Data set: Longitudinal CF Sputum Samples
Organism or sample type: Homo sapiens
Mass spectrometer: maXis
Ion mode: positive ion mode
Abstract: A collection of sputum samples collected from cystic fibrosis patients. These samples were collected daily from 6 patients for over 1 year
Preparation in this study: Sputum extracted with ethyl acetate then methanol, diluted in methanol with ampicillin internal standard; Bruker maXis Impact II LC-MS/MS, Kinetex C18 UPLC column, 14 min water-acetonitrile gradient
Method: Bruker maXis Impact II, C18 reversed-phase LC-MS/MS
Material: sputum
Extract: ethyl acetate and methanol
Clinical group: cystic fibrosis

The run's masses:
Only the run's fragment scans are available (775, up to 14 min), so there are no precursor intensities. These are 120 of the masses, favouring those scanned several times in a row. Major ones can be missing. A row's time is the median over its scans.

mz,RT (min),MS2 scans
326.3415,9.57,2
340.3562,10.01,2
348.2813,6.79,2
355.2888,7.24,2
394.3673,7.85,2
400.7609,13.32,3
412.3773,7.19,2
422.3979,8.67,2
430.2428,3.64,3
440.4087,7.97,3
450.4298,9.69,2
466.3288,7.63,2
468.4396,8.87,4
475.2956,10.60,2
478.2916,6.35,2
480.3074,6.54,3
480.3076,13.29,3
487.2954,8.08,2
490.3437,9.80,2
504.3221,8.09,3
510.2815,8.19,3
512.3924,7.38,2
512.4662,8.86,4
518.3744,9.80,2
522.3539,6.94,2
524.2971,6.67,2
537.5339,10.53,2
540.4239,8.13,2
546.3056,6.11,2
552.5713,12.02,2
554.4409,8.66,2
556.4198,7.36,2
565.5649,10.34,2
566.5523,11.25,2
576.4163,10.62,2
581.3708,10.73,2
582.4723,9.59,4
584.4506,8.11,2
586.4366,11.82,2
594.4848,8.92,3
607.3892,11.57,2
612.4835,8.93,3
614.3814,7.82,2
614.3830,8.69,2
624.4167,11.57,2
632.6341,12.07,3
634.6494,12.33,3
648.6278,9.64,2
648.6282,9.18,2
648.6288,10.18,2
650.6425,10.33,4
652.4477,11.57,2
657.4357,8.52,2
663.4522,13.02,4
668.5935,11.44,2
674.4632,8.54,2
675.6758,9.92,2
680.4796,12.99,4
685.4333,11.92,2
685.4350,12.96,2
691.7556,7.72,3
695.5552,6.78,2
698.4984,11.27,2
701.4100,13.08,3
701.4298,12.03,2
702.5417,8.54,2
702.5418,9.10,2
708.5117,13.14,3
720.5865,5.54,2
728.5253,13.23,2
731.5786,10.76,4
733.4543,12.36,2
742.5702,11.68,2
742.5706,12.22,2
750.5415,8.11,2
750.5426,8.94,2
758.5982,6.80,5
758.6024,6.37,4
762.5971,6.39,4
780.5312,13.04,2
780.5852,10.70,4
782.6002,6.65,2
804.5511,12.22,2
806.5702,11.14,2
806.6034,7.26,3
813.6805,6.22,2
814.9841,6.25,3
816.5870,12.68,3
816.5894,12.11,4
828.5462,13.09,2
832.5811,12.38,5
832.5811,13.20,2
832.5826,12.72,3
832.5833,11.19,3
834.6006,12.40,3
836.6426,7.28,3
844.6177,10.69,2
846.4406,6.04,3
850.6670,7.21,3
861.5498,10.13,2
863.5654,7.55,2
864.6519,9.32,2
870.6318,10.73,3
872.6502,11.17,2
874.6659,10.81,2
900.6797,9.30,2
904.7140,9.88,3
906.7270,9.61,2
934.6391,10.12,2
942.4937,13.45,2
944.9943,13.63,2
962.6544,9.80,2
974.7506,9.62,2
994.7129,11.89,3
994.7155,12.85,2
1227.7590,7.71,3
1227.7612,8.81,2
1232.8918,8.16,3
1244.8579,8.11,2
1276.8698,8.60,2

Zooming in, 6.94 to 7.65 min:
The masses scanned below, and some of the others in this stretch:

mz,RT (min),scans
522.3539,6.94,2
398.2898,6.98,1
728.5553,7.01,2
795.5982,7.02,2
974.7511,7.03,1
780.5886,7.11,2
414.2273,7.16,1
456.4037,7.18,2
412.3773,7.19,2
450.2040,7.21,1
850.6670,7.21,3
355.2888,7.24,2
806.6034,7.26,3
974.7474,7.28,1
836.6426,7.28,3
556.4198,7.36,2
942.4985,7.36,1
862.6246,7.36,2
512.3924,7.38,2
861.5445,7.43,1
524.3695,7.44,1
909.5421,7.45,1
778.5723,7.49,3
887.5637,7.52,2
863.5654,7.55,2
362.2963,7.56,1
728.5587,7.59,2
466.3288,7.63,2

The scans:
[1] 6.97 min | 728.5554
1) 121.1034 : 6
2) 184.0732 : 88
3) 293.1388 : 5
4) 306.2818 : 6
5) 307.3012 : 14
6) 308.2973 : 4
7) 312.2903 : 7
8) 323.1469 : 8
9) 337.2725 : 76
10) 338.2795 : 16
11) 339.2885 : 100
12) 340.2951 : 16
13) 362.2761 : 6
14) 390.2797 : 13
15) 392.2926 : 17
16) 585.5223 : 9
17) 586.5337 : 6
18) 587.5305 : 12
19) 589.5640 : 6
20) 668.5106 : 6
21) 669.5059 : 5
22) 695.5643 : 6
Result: The ion is C41H79NO7P+. Estimated probability 1.00.
Annotated peaks: 307.3012 C21H39O+; 312.2903 C19H38NO2+; 337.2725 C21H37O3+; 338.2795 C17H41NO3P+; 339.2885 C21H39O3+; 390.2797 C27H36NO+; 585.5223 C39H69O3+

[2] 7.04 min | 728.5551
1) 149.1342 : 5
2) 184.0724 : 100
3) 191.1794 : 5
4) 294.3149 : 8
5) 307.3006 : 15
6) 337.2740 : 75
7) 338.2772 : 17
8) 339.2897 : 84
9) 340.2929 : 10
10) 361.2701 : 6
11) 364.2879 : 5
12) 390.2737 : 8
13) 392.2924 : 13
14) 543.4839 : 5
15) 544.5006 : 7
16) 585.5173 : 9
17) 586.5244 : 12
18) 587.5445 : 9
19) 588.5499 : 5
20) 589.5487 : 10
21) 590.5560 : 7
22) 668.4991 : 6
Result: The ion is C41H79NO7P+. Estimated probability 1.00.
Annotated peaks: 191.1794 C14H23+; 294.3149 C20H40N+; 307.3006 C21H39O+; 337.2740 C21H37O3+; 339.2897 C21H39O3+; 361.2701 C23H37O3+; 390.2737 C20H41NO4P+; 668.4991 C38H71NO6P+ (loss of C3H8O)

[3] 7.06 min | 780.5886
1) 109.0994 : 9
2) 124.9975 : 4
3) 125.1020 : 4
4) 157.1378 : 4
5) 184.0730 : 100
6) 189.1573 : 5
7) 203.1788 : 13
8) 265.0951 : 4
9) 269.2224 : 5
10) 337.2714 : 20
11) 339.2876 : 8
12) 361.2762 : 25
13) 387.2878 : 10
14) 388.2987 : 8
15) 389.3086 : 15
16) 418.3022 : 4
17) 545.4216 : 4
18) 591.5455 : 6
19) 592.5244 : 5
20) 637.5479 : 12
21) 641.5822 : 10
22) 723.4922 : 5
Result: The ion is C45H83NO7P+. Estimated probability 0.97.
Annotated peaks: 109.0994 C8H13+; 203.1788 C15H23+; 337.2714 C21H37O3+; 339.2876 C21H39O3+; 387.2878 C25H39O3+

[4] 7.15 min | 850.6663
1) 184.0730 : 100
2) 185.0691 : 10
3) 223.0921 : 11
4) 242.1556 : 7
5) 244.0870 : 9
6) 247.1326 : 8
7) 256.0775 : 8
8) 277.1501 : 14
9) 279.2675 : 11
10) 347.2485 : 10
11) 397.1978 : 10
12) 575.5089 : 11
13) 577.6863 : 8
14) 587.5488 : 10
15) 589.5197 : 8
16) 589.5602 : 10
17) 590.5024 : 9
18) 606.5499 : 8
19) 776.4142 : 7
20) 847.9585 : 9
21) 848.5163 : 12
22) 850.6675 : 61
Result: Level 3: PC O-42:5 | C50H92NO7P | [M+H]+. Sum composition; the individual chains are not resolved.
Annotated peaks: 247.1326 C15H19O3+; 279.2675 C19H35O+; 587.5488 C36H76O3P+; 589.5197 C38H69O4+; 850.6675 C50H93NO7P+ (precursor)

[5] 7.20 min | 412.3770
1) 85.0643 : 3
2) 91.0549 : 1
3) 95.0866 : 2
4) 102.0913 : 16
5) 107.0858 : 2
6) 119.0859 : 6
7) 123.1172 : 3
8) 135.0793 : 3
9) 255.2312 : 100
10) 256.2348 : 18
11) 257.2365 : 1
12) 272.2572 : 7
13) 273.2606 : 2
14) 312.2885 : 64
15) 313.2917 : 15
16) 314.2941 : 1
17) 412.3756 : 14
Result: C25H50NO3+; most likely C25H49NO3 as [M+H]+. No structure assigned. Estimated probability 0.92.
Annotated peaks: 102.0913 C5H12NO+; 119.0859 C9H11+; 255.2312 C16H31O2+ (loss of C9H19NO); 272.2572 C16H34NO2+ (loss of C9H16O); 312.2885 C19H38NO2+ (loss of C6H12O); 412.3756 C25H50NO3+ (precursor)
Structure candidates for C25H49NO3 [M+H]+, most likely first: CCCCCCCCCCCCCC(=O)OCCN1C(C)(C)CC(O)CC1(C)C (in silico): 20%; something else: 80%

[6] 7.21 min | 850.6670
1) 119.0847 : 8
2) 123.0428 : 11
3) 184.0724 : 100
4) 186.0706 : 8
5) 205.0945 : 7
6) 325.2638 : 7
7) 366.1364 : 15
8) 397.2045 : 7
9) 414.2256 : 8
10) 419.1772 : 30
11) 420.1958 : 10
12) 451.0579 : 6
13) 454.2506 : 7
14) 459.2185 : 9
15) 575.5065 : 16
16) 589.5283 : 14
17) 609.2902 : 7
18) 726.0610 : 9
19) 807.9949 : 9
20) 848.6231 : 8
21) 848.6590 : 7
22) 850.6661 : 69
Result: [M+H]+ of PC O-42:5, C50H92NO7P (rule-based lipid annotation). Only the total of carbons and double bonds is known.
Annotated peaks: 119.0847 C9H11+; 123.0428 C7H7O2+; 575.5065 C37H67O4+; 589.5283 C35H74O4P+; 850.6661 C50H93NO7P+ (precursor)

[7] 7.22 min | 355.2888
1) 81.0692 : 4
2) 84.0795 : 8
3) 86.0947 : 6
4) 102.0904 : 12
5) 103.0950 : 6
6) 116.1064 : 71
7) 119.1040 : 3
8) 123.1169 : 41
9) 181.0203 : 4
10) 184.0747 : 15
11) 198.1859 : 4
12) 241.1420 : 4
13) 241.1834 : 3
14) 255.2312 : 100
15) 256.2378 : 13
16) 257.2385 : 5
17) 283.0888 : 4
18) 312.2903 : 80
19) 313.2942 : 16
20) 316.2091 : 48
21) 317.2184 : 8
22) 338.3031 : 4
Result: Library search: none. Formula: undetermined. Small ions: 123.1169 C9H15+, 86.0947 C5H12N+, 84.0795 C5H10N+.

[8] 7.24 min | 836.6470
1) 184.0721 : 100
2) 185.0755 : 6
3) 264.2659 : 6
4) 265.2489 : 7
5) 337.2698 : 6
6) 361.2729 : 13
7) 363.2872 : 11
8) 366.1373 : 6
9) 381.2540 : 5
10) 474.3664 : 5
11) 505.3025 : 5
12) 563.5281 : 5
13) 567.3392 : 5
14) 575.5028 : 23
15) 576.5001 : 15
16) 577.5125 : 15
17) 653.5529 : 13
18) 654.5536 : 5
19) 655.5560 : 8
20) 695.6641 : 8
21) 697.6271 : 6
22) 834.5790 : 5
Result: Formula only (level 4): ion C49H91NO7P+; adduct uncertain.
Annotated peaks: 264.2659 C18H34N+; 337.2698 C21H37O3+; 361.2729 C23H37O3+; 363.2872 C23H39O3+; 474.3664 C26H53NO4P+; 567.3392 C31H52O7P+; 575.5028 C37H67O4+; 576.5001 C36H66NO4+; 653.5529 C43H73O4+

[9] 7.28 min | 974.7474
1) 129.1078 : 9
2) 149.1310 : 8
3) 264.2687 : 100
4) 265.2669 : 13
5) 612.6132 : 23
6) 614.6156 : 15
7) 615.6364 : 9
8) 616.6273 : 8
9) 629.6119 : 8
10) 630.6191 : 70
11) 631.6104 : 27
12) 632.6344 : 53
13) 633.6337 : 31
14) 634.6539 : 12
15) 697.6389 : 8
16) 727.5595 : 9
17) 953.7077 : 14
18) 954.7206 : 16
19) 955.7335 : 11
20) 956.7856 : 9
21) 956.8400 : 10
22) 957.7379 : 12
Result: Probably Hex2Cer 42:1;O2, C54H103NO13, as [M+H]+. Estimated probability 0.83.
Annotated peaks: 149.1310 C11H17+; 264.2687 C18H34N+; 615.6364 C43H83O+; 629.6119 C39H81O5+; 630.6191 C42H80NO2+; 632.6344 C42H82NO2+; 634.6539 C42H84NO2+; 727.5595 C38H79O12+

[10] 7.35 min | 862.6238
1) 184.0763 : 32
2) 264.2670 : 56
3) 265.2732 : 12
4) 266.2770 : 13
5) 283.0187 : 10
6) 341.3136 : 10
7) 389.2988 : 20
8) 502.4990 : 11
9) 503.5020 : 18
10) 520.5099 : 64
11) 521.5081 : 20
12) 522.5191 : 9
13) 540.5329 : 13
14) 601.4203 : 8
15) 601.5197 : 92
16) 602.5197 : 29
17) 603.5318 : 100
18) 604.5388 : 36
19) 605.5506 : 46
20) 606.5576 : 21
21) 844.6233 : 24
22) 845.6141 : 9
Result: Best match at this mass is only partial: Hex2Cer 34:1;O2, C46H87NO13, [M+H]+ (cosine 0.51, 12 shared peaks). Formula: undetermined.

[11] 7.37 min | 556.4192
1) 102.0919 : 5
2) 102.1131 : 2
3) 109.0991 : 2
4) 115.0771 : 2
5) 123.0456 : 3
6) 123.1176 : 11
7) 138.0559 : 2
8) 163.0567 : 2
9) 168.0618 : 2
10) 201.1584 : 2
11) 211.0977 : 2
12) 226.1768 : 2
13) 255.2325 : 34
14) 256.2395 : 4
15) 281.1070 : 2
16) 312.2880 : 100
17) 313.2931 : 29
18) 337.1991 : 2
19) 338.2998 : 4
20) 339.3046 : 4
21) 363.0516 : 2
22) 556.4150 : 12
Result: C31H58NO7+; most likely C31H57NO7 as [M+H]+. No structure assigned. This scan alone may not settle the call. Estimated probability 0.74.
Annotated peaks: 102.0919 C5H12NO+; 123.1176 C9H15+; 255.2325 C16H31O2+; 312.2880 C19H38NO2+; 556.4150 C31H58NO7+ (precursor)
Structure candidates for C31H57NO7 [M+H]+, most likely first: CCCCCCCCCCCCCC(=O)OCCN1C(C)(C)CC(OC(=O)CCC(=O)OCCO)CC1(C)C (in silico): 13%; something else: 87%

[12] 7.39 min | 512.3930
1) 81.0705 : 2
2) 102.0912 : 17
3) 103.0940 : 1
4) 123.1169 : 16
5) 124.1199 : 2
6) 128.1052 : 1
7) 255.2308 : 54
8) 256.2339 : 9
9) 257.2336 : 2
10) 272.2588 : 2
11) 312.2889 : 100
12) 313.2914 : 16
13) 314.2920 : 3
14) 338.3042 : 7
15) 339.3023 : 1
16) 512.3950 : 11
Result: C29H54NO6+; most likely C29H53NO6 as [M+H]+. No structure assigned. Estimated probability 0.76.
Annotated peaks: 102.0912 C5H12NO+; 123.1169 C9H15+; 255.2308 C16H31O2+; 312.2889 C19H38NO2+; 338.3042 C21H40NO2+ (loss of C8H14O4); 512.3950 C29H54NO6+ (precursor)
Structure candidates for C29H53NO6 [M+H]+, most likely first: CCCCCCCCCCCCCC(=O)OCCN1C(C)(C)CC(OC(=O)CCC(=O)O)CC1(C)C (in silico): 17%; something else: 83%

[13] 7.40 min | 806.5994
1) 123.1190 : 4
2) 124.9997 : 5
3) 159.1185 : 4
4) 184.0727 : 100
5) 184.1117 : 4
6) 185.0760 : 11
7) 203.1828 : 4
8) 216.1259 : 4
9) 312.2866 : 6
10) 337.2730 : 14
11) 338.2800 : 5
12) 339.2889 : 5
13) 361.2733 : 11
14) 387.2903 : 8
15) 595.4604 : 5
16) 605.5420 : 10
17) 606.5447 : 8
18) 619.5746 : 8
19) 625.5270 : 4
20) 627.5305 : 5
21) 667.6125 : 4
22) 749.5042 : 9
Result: Best ion formula, uncertain: C47H85NO7P+.
Annotated peaks: 124.9997 C2H6O4P+; 312.2866 C19H38NO2+; 337.2730 C21H37O3+; 338.2800 C17H41NO3P+; 339.2889 C21H39O3+; 361.2733 C23H37O3+; 387.2903 C25H39O3+; 606.5447 C38H72NO4+

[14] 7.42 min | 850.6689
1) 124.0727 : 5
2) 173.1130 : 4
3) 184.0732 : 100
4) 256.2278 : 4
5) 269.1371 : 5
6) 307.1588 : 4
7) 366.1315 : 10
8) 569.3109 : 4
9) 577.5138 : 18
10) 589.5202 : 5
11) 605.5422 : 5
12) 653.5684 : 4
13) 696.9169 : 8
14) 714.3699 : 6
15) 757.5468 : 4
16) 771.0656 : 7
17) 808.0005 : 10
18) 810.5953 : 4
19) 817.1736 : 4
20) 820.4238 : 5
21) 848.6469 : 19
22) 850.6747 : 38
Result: ether phosphatidylcholine; PC O-42:5; C50H92NO7P; [M+H]+.
Annotated peaks: 589.5202 C38H69O4+; 850.6747 C50H93NO7P+ (precursor)

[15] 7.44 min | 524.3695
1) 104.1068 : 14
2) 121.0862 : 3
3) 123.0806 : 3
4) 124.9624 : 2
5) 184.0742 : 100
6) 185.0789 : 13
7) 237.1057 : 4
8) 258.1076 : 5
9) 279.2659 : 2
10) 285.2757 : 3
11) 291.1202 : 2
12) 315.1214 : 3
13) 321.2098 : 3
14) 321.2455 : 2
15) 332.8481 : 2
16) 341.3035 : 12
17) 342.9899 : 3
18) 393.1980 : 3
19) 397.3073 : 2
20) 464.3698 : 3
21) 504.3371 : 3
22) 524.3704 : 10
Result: Level 3: LPC 18:0 | C26H54NO7P | [M+H]+. The spectrum gives chain length, not branching or attachment site.
Annotated peaks: 104.1068 C5H14NO+; 258.1076 C8H21NO6P+; 341.3035 C21H41O3+ (loss of C5H14NO4P); 524.3704 C26H55NO7P+ (precursor)

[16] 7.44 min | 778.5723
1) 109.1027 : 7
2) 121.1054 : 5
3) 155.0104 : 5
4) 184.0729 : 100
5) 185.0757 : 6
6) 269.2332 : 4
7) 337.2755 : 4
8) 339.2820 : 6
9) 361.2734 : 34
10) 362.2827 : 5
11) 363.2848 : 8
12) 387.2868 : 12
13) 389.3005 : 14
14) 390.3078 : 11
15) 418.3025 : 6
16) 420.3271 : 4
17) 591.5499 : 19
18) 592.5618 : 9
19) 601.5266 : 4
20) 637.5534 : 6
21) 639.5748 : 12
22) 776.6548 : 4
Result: The ion is C45H81NO7P+. Estimated probability 0.96.
Annotated peaks: 155.0104 C3H8O5P+; 361.2734 C23H37O3+; 387.2868 C25H39O3+; 389.3005 C25H41O3+; 637.5534 C43H73O3+ (loss of C2H8NO4P); 639.5748 C43H75O3+ (loss of C2H6NO4P)

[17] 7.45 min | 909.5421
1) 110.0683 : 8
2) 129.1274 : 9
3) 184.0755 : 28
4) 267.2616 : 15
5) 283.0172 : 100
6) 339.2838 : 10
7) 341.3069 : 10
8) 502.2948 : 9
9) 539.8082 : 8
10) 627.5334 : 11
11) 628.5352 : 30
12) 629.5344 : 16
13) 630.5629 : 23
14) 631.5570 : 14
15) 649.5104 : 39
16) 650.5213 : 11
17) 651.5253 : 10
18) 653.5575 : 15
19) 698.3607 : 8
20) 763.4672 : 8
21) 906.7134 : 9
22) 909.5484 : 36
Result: Best ion formula, uncertain: C47H83NaO13P+. Estimated probability 0.68.
Annotated peaks: 129.1274 C8H17O+; 339.2838 C19H40NaO3+; 341.3069 C21H41O3+; 909.5484 C47H83NaO13P+ (precursor)

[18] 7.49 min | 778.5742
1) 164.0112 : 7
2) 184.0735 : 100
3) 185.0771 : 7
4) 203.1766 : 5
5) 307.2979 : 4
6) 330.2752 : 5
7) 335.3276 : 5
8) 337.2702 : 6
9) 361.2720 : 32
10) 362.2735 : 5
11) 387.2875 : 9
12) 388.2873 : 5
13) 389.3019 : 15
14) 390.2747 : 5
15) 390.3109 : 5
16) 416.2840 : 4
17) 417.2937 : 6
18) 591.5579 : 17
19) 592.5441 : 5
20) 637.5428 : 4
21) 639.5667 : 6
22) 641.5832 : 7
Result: The ion is C45H81NO7P+. Estimated probability 0.96. Likely class: Glycerophospholipids.
Annotated peaks: 307.2979 C21H39O+; 335.3276 C23H43O+; 337.2702 C21H37O3+; 361.2720 C23H37O3+; 387.2875 C25H39O3+; 389.3019 C25H41O3+; 641.5832 C43H77O3+ (loss of C2H4NO4P)

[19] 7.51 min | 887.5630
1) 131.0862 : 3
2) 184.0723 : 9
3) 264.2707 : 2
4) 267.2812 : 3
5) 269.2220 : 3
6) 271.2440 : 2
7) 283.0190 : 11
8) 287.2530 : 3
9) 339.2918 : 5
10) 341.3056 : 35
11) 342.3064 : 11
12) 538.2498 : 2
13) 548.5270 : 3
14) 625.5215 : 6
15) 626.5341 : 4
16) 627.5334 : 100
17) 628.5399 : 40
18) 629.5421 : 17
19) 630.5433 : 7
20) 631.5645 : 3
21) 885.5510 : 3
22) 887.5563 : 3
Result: C47H84O13P+; most likely C47H83O13P as [M+H]+. No structure assigned. Estimated probability 0.95.
Annotated peaks: 283.0190 C8H12O9P+; 341.3056 C21H41O3+; 625.5215 C41H69O4+; 627.5334 C41H71O4+

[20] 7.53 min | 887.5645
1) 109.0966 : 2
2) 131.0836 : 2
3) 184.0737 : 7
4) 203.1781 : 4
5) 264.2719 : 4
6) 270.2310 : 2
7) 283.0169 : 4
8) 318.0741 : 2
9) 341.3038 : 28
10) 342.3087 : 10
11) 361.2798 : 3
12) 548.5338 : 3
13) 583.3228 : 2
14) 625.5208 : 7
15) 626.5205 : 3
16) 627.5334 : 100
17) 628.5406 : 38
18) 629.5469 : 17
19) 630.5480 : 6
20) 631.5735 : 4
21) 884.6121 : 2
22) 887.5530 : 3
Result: C47H84O13P+; most likely C47H83O13P as [M+H]+. No structure assigned. Estimated probability 0.96.
Annotated peaks: 283.0169 C15H8O4P+; 341.3038 C21H41O3+; 627.5334 C41H71O4+

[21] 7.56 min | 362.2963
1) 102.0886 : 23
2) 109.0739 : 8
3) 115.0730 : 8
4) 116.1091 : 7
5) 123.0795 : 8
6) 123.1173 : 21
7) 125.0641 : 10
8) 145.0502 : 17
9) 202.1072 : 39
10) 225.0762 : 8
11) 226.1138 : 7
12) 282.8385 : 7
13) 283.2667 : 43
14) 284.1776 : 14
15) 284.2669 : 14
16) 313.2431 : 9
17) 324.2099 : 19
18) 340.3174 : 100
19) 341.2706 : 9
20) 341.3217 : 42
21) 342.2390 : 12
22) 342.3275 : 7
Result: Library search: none. Formula: undetermined. Small ions: 123.1173 C9H15+.

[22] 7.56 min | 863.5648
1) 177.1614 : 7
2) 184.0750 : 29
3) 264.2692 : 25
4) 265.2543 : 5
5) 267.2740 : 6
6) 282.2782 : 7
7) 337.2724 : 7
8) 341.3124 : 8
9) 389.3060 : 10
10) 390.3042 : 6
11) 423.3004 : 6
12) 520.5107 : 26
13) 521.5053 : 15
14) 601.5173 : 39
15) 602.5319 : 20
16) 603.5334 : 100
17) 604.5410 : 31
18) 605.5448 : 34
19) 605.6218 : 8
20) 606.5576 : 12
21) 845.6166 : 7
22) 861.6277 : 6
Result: C45H84O13P+; most likely C45H83O13P as [M+H]+. No structure assigned. Estimated probability 0.82.
Annotated peaks: 265.2543 C18H33O+; 337.2724 C21H37O3+; 389.3060 C25H41O3+; 521.5053 C38H65+; 601.5173 C39H69O4+; 603.5334 C39H71O4+; 605.6218 C41H81O2+

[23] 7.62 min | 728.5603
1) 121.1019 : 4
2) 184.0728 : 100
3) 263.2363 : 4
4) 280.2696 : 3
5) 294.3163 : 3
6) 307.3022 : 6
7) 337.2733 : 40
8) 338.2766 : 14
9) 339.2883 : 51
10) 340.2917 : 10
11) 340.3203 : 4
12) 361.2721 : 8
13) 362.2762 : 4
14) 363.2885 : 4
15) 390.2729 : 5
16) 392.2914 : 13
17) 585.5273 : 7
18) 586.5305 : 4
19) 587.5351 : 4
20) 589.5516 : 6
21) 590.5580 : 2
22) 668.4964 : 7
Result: The ion is C41H79NO7P+. Estimated probability 0.94.
Annotated peaks: 121.1019 C9H13+; 337.2733 C21H37O3+; 339.2883 C21H39O3+; 340.3203 C21H42NO2+; 361.2721 C23H37O3+; 390.2729 C20H41NO4P+; 585.5273 C39H69O3+; 587.5351 C39H71O3+ (loss of C2H8NO4P); 589.5516 C39H73O3+ (loss of C2H6NO4P); 668.4964 C38H71NO6P+ (loss of C3H8O)

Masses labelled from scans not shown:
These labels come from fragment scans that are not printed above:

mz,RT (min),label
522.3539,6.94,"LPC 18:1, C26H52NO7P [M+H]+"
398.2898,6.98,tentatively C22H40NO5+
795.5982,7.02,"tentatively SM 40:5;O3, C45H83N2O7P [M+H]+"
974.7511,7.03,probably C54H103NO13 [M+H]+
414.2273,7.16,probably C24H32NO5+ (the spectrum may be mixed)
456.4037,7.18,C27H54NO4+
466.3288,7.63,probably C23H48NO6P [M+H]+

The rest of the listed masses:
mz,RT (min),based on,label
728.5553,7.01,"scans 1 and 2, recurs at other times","C41H79NO7P+ (perhaps background, or a peak's tail)"
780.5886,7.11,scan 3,C45H83NO7P+
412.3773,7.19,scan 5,probably C25H49NO3 [M+H]+
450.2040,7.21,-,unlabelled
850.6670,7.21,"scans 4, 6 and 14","PC O-42:5, C50H92NO7P [M+H]+"
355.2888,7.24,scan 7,unlabelled
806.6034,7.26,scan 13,tentatively C47H85NO7P+
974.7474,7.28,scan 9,"likely Hex2Cer 42:1;O2, C54H103NO13 [M+H]+"
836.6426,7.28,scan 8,C49H91NO7P+
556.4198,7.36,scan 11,probably C31H57NO7 [M+H]+
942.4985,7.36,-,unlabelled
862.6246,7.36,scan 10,unlabelled
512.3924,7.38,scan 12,probably C29H53NO6 [M+H]+
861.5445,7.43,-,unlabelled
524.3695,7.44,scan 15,"LPC 18:0, C26H54NO7P [M+H]+"
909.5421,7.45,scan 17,tentatively C47H83NaO13P+
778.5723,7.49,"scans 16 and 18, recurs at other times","C45H81NO7P+ (perhaps background, or a peak's tail)"
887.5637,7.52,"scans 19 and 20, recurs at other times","probably C47H83O13P [M+H]+ (perhaps background, or a peak's tail)"
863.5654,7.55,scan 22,probably C45H83O13P [M+H]+
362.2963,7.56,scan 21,unlabelled
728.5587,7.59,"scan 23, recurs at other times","C41H79NO7P+ (perhaps background, or a peak's tail)"